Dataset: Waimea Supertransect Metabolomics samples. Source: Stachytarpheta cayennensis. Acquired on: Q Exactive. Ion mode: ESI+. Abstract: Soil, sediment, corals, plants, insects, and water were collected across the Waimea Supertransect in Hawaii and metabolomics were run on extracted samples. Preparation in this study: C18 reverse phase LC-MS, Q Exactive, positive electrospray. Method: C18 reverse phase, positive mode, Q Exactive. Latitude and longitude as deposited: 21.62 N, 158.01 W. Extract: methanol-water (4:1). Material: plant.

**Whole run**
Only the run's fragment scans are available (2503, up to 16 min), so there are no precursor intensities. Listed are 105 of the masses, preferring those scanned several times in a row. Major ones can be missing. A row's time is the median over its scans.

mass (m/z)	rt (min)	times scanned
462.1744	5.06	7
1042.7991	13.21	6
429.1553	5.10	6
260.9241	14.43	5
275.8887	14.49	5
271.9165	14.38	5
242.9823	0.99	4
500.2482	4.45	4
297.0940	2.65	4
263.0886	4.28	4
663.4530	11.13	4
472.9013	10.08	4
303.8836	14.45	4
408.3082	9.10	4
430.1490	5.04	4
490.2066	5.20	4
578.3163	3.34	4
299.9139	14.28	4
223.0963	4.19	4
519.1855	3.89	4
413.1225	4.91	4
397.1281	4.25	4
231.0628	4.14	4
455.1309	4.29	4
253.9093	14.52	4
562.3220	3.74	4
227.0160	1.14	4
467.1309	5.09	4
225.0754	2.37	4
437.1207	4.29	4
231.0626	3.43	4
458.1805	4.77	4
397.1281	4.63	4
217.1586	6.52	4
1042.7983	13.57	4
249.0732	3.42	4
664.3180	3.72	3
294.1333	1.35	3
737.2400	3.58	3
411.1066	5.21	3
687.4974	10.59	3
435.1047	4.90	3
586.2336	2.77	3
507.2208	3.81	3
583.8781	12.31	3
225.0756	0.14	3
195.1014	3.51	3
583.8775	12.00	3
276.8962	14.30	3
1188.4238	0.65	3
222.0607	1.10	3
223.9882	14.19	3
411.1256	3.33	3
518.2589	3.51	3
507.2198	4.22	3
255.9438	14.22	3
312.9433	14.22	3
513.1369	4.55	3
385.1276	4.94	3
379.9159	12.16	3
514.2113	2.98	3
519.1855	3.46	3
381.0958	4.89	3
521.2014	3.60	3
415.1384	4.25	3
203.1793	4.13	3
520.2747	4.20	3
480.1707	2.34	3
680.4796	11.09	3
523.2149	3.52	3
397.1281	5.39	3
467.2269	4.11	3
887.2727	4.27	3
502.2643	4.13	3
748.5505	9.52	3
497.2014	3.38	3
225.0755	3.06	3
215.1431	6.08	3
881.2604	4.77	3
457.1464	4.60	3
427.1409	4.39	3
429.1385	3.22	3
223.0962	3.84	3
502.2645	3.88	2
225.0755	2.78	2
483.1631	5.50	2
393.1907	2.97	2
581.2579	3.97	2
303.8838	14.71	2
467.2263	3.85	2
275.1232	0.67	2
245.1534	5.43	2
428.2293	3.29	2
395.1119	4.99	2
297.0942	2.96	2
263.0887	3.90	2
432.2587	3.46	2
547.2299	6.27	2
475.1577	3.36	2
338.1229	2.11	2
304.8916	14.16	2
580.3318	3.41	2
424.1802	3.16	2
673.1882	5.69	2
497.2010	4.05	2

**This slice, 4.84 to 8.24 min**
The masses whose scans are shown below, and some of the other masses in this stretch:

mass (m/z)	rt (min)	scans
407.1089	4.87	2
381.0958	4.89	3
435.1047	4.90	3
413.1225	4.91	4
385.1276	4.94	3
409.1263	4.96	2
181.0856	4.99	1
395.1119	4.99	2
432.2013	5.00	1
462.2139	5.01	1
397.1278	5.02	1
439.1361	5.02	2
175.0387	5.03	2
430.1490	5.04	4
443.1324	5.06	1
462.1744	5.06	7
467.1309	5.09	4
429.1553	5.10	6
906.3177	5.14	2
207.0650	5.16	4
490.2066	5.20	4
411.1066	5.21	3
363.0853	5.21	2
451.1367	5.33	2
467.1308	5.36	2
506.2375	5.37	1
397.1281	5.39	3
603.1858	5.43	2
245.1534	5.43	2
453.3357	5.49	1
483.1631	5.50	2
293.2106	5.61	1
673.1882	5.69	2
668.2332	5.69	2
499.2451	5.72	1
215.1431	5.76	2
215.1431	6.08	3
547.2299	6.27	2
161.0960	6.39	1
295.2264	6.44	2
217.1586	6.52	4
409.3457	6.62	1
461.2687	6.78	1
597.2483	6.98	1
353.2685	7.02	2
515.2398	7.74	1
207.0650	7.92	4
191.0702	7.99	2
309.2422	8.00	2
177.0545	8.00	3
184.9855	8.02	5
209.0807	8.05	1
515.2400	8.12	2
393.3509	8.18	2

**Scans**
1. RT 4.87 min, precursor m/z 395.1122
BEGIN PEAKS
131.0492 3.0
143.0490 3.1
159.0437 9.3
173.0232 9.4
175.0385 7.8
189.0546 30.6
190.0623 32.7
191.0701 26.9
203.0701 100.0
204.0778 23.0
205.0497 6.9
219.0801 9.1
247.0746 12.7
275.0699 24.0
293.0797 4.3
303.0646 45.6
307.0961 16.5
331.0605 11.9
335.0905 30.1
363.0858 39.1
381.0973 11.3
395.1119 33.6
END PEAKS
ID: Composition C22H19O7+; not identified further.
Fragment ions:
159.0437 = C10H7O2+
175.0385 = C10H7O3+
189.0546 = C11H9O3+
190.0623 = C11H10O3+•
191.0701 = C11H11O3+
203.0701 = C12H11O3+
204.0778 = C12H12O3+•
205.0497 = C11H9O4+
219.0801 = C16H11O+
247.0746 = C17H11O2+
275.0699 = C18H11O3+
303.0646 = C19H11O4+ loss of C3H8O3
307.0961 = C19H15O4+ loss of C3H4O3
331.0605 = C20H11O5+
363.0858 = C21H15O6+ loss of CH4O
381.0973 = C21H17O7+ loss of CH2
395.1119 = C22H19O7+ precursor

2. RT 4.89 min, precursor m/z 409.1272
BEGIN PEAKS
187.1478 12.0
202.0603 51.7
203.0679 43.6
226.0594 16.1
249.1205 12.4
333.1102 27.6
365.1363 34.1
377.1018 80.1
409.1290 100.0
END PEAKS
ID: Composition C23H21O7+; not identified further. This scan alone may not settle the call.

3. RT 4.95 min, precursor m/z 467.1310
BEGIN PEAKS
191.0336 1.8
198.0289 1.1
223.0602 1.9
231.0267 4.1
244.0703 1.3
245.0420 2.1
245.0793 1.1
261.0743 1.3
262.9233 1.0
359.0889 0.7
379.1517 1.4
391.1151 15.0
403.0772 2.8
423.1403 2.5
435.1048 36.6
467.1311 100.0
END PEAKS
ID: C23H24NaO9+; most likely C23H24O9 as [M+Na]+. No structure assigned.
Fragment ions:
191.0336 = C10H7O4+
223.0602 = C11H11O5+
231.0267 = C10H8NaO5+
245.0420 = C11H10NaO5+
391.1151 = C21H20NaO6+ loss of C2H4O3
435.1048 = C22H20NaO8+ loss of CH4O
467.1311 = C23H24NaO9+ precursor

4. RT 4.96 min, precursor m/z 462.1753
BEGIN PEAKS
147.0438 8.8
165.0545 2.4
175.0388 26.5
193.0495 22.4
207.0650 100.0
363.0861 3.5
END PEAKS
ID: Elutes with scan 3, and the two masses fit one molecule, C23H24O9, as [M+Na]+ there and [M+NH4]+ here. The ion is then C23H28NO9+.
Fragment ions:
147.0438 = C9H7O2+
175.0388 = C10H7O3+
193.0495 = C10H9O4+
207.0650 = C11H11O4+

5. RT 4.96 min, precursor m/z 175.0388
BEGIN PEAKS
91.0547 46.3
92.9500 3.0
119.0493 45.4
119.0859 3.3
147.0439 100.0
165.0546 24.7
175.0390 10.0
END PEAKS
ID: Composition C10H7O3+; not identified further.
Fragment ions:
91.0547 = C7H7+ loss of C3O3
119.0493 = C8H7O+ loss of C2O2
147.0439 = C9H7O2+ loss of CO
175.0390 = C10H7O3+ precursor

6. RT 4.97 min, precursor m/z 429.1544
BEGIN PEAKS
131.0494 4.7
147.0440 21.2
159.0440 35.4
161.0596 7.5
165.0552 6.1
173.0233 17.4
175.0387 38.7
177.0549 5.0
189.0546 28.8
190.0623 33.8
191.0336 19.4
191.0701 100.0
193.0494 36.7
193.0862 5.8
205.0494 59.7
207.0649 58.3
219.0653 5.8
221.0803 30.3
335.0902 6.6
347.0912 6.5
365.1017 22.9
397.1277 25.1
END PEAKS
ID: C23H25O8+; most likely C23H24O8 as [M+H]+. No structure assigned.
Chance of each structure for C23H24O8 [M+H]+:
COC(=O)C=Cc1ccc(OCOc2ccc(C=CC(=O)OC)cc2OC)c(OC)c1 18%
COC(=O)C=Cc1cc(OC)c2c(c1)C(C(=O)OC)C(c1ccc(OC)c(OC)c1)O2 7%
not listed 75%
Fragment ions:
131.0494 = C9H7O+
147.0440 = C9H7O2+
159.0440 = C10H7O2+
161.0596 = C10H9O2+
165.0552 = C9H9O3+
175.0387 = C10H7O3+
177.0549 = C10H9O3+
189.0546 = C11H9O3+
190.0623 = C11H10O3+•
191.0336 = C10H7O4+
191.0701 = C11H11O3+
193.0494 = C10H9O4+
193.0862 = C11H13O3+
205.0494 = C11H9O4+
207.0649 = C11H11O4+
219.0653 = C12H11O4+
221.0803 = C12H13O4+
347.0912 = C21H15O5+
365.1017 = C21H17O6+
397.1277 = C22H21O7+ loss of CH4O

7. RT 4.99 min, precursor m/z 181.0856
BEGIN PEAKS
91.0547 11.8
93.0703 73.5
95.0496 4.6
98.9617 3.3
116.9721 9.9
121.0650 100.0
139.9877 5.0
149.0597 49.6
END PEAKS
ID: Composition C10H13O3+; not identified further.
Fragment ions:
91.0547 = C7H7+ loss of C3H6O3
93.0703 = C7H9+ loss of C3H4O3
95.0496 = C6H7O+ loss of C4H6O2
121.0650 = C8H9O+ loss of C2H4O2
149.0597 = C9H9O2+ loss of CH4O

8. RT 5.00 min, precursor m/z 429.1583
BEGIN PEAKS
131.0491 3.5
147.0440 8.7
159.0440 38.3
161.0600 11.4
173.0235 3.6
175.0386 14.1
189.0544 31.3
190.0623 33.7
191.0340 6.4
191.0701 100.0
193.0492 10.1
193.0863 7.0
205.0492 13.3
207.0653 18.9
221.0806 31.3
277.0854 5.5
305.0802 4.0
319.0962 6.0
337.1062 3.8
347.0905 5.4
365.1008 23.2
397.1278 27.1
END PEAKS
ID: Candidate ion formulas, none certain: C21H25N4O4S+, score 0.37.

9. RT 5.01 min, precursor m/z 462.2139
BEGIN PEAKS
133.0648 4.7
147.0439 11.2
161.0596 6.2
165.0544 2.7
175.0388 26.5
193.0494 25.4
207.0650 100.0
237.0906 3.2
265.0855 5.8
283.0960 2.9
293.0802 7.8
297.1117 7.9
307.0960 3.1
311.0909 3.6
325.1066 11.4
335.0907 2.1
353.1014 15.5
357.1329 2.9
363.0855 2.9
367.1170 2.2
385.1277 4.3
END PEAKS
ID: Not annotated.

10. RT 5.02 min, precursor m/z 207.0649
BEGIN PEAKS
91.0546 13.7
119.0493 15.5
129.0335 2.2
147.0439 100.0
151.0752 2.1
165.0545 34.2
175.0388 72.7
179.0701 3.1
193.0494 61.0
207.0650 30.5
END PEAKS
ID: Composition C11H11O4+; not identified further.
Fragment ions:
91.0546 = C7H7+
119.0493 = C8H7O+ loss of C3H4O3
147.0439 = C9H7O2+ loss of C2H4O2
165.0545 = C9H9O3+ loss of C2H2O
175.0388 = C10H7O3+ loss of CH4O
193.0494 = C10H9O4+ loss of CH2
207.0650 = C11H11O4+ precursor

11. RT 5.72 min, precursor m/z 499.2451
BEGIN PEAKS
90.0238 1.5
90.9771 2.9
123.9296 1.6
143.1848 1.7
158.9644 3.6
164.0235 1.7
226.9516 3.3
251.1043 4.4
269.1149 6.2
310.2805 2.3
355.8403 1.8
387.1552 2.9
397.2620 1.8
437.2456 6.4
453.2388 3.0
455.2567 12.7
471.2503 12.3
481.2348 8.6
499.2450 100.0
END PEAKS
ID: Neutral losses: H2O to 481.2348, CO to 471.2503, CO2 to 455.2567.

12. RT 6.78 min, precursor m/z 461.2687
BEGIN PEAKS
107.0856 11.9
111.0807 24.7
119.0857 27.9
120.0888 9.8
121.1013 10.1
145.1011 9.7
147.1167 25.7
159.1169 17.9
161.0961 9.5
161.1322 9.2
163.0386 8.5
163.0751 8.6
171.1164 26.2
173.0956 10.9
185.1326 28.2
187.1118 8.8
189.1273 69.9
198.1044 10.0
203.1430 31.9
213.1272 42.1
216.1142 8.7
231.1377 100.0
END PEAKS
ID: Best ion formula, uncertain: C30H37O4+.
Fragment ions:
107.0856 = C8H11+
111.0807 = C7H11O+
119.0857 = C9H11+
121.1013 = C9H13+
145.1011 = C11H13+
147.1167 = C11H15+
159.1169 = C12H15+
161.0961 = C11H13O+
161.1322 = C12H17+
163.0386 = C9H7O3+
163.0751 = C10H11O2+
171.1164 = C13H15+
173.0956 = C12H13O+
185.1326 = C14H17+
187.1118 = C13H15O+
189.1273 = C13H17O+
198.1044 = C14H14O+•
203.1430 = C14H19O+
213.1272 = C15H17O+
231.1377 = C15H19O2+

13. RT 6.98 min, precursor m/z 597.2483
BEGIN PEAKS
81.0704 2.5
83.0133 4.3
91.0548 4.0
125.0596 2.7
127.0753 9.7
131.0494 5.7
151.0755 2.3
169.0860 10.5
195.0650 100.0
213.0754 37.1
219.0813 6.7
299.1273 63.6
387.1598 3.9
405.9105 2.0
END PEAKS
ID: Possibly a dimer of the ion at 299.1273. Low-mass fragments fit 169.0860 C9H13O3+, 127.0753 C7H11O2+.

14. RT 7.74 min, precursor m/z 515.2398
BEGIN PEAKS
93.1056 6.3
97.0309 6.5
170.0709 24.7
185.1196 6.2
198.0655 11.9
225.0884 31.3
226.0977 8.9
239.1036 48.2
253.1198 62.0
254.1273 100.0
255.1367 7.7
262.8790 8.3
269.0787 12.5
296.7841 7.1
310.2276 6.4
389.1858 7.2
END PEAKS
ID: Unassigned.

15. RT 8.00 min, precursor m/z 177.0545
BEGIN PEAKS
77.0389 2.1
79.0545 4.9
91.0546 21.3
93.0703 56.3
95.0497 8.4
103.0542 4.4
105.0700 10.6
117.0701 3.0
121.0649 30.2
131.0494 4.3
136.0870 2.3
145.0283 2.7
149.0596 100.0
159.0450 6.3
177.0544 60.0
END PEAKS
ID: Composition C10H9O3+; not identified further. Likely class: Benzofurans.
Fragment ions:
79.0545 = C6H7+ loss of C4H2O3
91.0546 = C7H7+ loss of C3H2O3
93.0703 = C7H9+ loss of C3O3
95.0497 = C6H7O+ loss of C4H2O2
103.0542 = C8H7+ loss of C2H2O3
105.0700 = C8H9+ loss of C2O3
121.0649 = C8H9O+ loss of C2O2
131.0494 = C9H7O+ loss of CH2O2
149.0596 = C9H9O2+ loss of CO
159.0450 = C10H7O2+ loss of H2O
177.0544 = C10H9O3+ precursor

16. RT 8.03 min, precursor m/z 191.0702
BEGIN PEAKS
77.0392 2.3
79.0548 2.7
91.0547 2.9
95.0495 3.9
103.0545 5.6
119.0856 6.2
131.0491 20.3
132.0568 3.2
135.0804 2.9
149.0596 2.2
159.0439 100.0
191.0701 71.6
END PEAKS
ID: Level 3: related to the [M+H-H2O]+ ion of Sinapyl alcohol, COc1cc(C=CCO)cc(OC)c1O, with -H2 (-2.0157 Da). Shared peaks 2, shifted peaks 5. Ion formula C11H11O3+. Treat the relationship as a lead only.
Fragment ions:
77.0392 = C6H5+
79.0548 = C6H7+
91.0547 = C7H7+
95.0495 = C6H7O+ loss of C5H4O2
103.0545 = C8H7+ loss of C3H4O3
119.0856 = C9H11+ loss of C2O3
131.0491 = C9H7O+ loss of C2H4O2
135.0804 = C9H11O+ loss of C2O2
149.0596 = C9H9O2+ loss of C2H2O
159.0439 = C10H7O2+ loss of CH4O
191.0701 = C11H11O3+ precursor

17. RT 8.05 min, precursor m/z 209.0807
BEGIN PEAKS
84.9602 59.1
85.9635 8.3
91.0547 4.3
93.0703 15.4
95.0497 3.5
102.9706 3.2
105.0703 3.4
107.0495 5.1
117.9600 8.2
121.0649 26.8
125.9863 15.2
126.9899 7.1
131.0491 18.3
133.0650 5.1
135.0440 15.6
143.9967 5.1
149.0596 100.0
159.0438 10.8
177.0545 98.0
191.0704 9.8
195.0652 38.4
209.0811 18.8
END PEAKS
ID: Composition C11H13O4+; not identified further.
Fragment ions:
91.0547 = C7H7+
93.0703 = C7H9+
107.0495 = C7H7O+
121.0649 = C8H9O+ loss of C3H4O3
131.0491 = C9H7O+ loss of C2H6O3
133.0650 = C9H9O+ loss of C2H4O3
135.0440 = C8H7O2+ loss of C3H6O2
149.0596 = C9H9O2+ loss of C2H4O2
159.0438 = C10H7O2+
177.0545 = C10H9O3+ loss of CH4O
191.0704 = C11H11O3+ loss of H2O
195.0652 = C10H11O4+ loss of CH2
209.0811 = C11H13O4+ precursor

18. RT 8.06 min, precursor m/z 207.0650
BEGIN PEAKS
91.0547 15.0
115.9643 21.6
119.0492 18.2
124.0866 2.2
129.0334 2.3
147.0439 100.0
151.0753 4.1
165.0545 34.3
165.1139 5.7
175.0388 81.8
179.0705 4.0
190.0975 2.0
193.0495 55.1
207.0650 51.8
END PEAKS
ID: Composition C11H11O4+; not identified further.
Fragment ions:
91.0547 = C7H7+
119.0492 = C8H7O+ loss of C3H4O3
147.0439 = C9H7O2+ loss of C2H4O2
151.0753 = C9H11O2+ loss of C2O2
165.0545 = C9H9O3+ loss of C2H2O
175.0388 = C10H7O3+ loss of CH4O
179.0705 = C10H11O3+ loss of CO
193.0495 = C10H9O4+ loss of CH2
207.0650 = C11H11O4+ precursor

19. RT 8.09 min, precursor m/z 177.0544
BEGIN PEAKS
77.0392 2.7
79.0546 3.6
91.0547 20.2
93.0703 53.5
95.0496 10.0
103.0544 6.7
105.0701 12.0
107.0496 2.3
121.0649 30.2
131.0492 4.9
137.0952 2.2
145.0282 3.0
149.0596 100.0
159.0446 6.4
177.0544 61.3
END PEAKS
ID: Composition C10H9O3+; not identified further. Likely class: Benzofurans.
Fragment ions:
91.0547 = C7H7+ loss of C3H2O3
93.0703 = C7H9+ loss of C3O3
95.0496 = C6H7O+ loss of C4H2O2
103.0544 = C8H7+ loss of C2H2O3
105.0701 = C8H9+ loss of C2O3
121.0649 = C8H9O+ loss of C2O2
131.0492 = C9H7O+ loss of CH2O2
149.0596 = C9H9O2+ loss of CO
159.0446 = C10H7O2+ loss of H2O
177.0544 = C10H9O3+ precursor

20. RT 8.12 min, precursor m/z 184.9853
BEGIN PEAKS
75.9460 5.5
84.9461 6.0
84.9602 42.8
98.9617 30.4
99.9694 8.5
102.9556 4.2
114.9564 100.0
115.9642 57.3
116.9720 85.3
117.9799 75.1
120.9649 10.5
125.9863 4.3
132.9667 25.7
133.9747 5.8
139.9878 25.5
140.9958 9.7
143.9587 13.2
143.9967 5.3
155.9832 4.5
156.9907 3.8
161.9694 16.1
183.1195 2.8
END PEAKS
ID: Likely inorganic or metal-containing ion.

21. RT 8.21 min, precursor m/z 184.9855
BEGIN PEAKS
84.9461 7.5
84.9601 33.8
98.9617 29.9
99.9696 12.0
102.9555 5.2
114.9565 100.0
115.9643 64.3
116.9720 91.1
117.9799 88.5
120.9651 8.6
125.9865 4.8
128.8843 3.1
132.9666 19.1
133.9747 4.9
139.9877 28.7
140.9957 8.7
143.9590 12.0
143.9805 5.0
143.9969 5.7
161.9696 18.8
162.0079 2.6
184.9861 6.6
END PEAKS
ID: Likely inorganic or metal-containing ion.

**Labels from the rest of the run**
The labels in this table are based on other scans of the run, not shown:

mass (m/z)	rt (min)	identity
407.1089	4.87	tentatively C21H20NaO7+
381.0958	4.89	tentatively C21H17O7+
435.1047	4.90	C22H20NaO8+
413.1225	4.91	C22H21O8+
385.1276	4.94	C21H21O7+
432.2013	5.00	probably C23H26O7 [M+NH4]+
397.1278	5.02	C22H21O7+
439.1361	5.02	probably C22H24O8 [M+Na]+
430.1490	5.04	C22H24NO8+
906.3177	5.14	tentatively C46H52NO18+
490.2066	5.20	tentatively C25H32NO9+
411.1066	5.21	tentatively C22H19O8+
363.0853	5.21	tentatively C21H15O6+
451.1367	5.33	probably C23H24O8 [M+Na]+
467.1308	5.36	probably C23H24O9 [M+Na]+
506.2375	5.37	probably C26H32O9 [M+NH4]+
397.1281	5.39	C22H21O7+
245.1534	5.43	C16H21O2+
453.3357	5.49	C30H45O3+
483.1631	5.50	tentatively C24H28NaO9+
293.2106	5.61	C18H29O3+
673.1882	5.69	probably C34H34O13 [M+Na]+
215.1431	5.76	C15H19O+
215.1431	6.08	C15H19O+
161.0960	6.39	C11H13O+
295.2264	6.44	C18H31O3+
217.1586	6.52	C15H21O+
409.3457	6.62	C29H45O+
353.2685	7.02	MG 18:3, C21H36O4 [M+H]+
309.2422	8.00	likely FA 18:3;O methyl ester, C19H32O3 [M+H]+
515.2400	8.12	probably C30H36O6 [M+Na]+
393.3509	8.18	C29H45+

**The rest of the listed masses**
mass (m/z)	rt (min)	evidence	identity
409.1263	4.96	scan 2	probably C23H21O7+
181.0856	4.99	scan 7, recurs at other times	C10H13O3+ (perhaps background, or a peak's tail)
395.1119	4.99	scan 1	C22H19O7+
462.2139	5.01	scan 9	unlabelled
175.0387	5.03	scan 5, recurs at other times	C10H7O3+ (perhaps background, or a peak's tail)
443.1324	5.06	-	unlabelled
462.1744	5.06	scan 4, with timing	probably [M+NH4]+ of the molecule that gives 467.1309 (C23H24O9)
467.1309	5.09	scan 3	probably C23H24O9 [M+Na]+
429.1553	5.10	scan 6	probably C23H24O8 [M+H]+
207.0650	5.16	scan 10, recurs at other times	C11H11O4+ (perhaps background, or a peak's tail)
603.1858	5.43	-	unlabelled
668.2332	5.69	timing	probably [M+NH4]+ of the molecule that gives 673.1882 (C34H34O13)
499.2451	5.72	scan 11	unlabelled
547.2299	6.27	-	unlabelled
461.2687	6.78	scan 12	tentatively C30H37O4+
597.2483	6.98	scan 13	unlabelled
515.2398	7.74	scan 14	unlabelled
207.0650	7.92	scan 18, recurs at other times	C11H11O4+ (perhaps background, or a peak's tail)
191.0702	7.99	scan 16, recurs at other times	C11H11O3+ (perhaps background, or a peak's tail)
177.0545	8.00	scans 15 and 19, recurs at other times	C10H9O3+ (perhaps background, or a peak's tail)
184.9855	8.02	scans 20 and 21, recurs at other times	probably an inorganic or metal-containing ion (perhaps background, or a peak's tail)
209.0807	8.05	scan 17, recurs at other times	C11H13O4+ (perhaps background, or a peak's tail)

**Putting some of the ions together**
- At 5.09 min, 2 masses probably come from one molecule, C23H24O9: 467.1309 [M+Na]+ and 462.1744 [M+NH4]+.
- At 5.69 min, 2 masses probably come from one molecule, C34H34O13: 673.1882 [M+Na]+ and 668.2332 [M+NH4]+.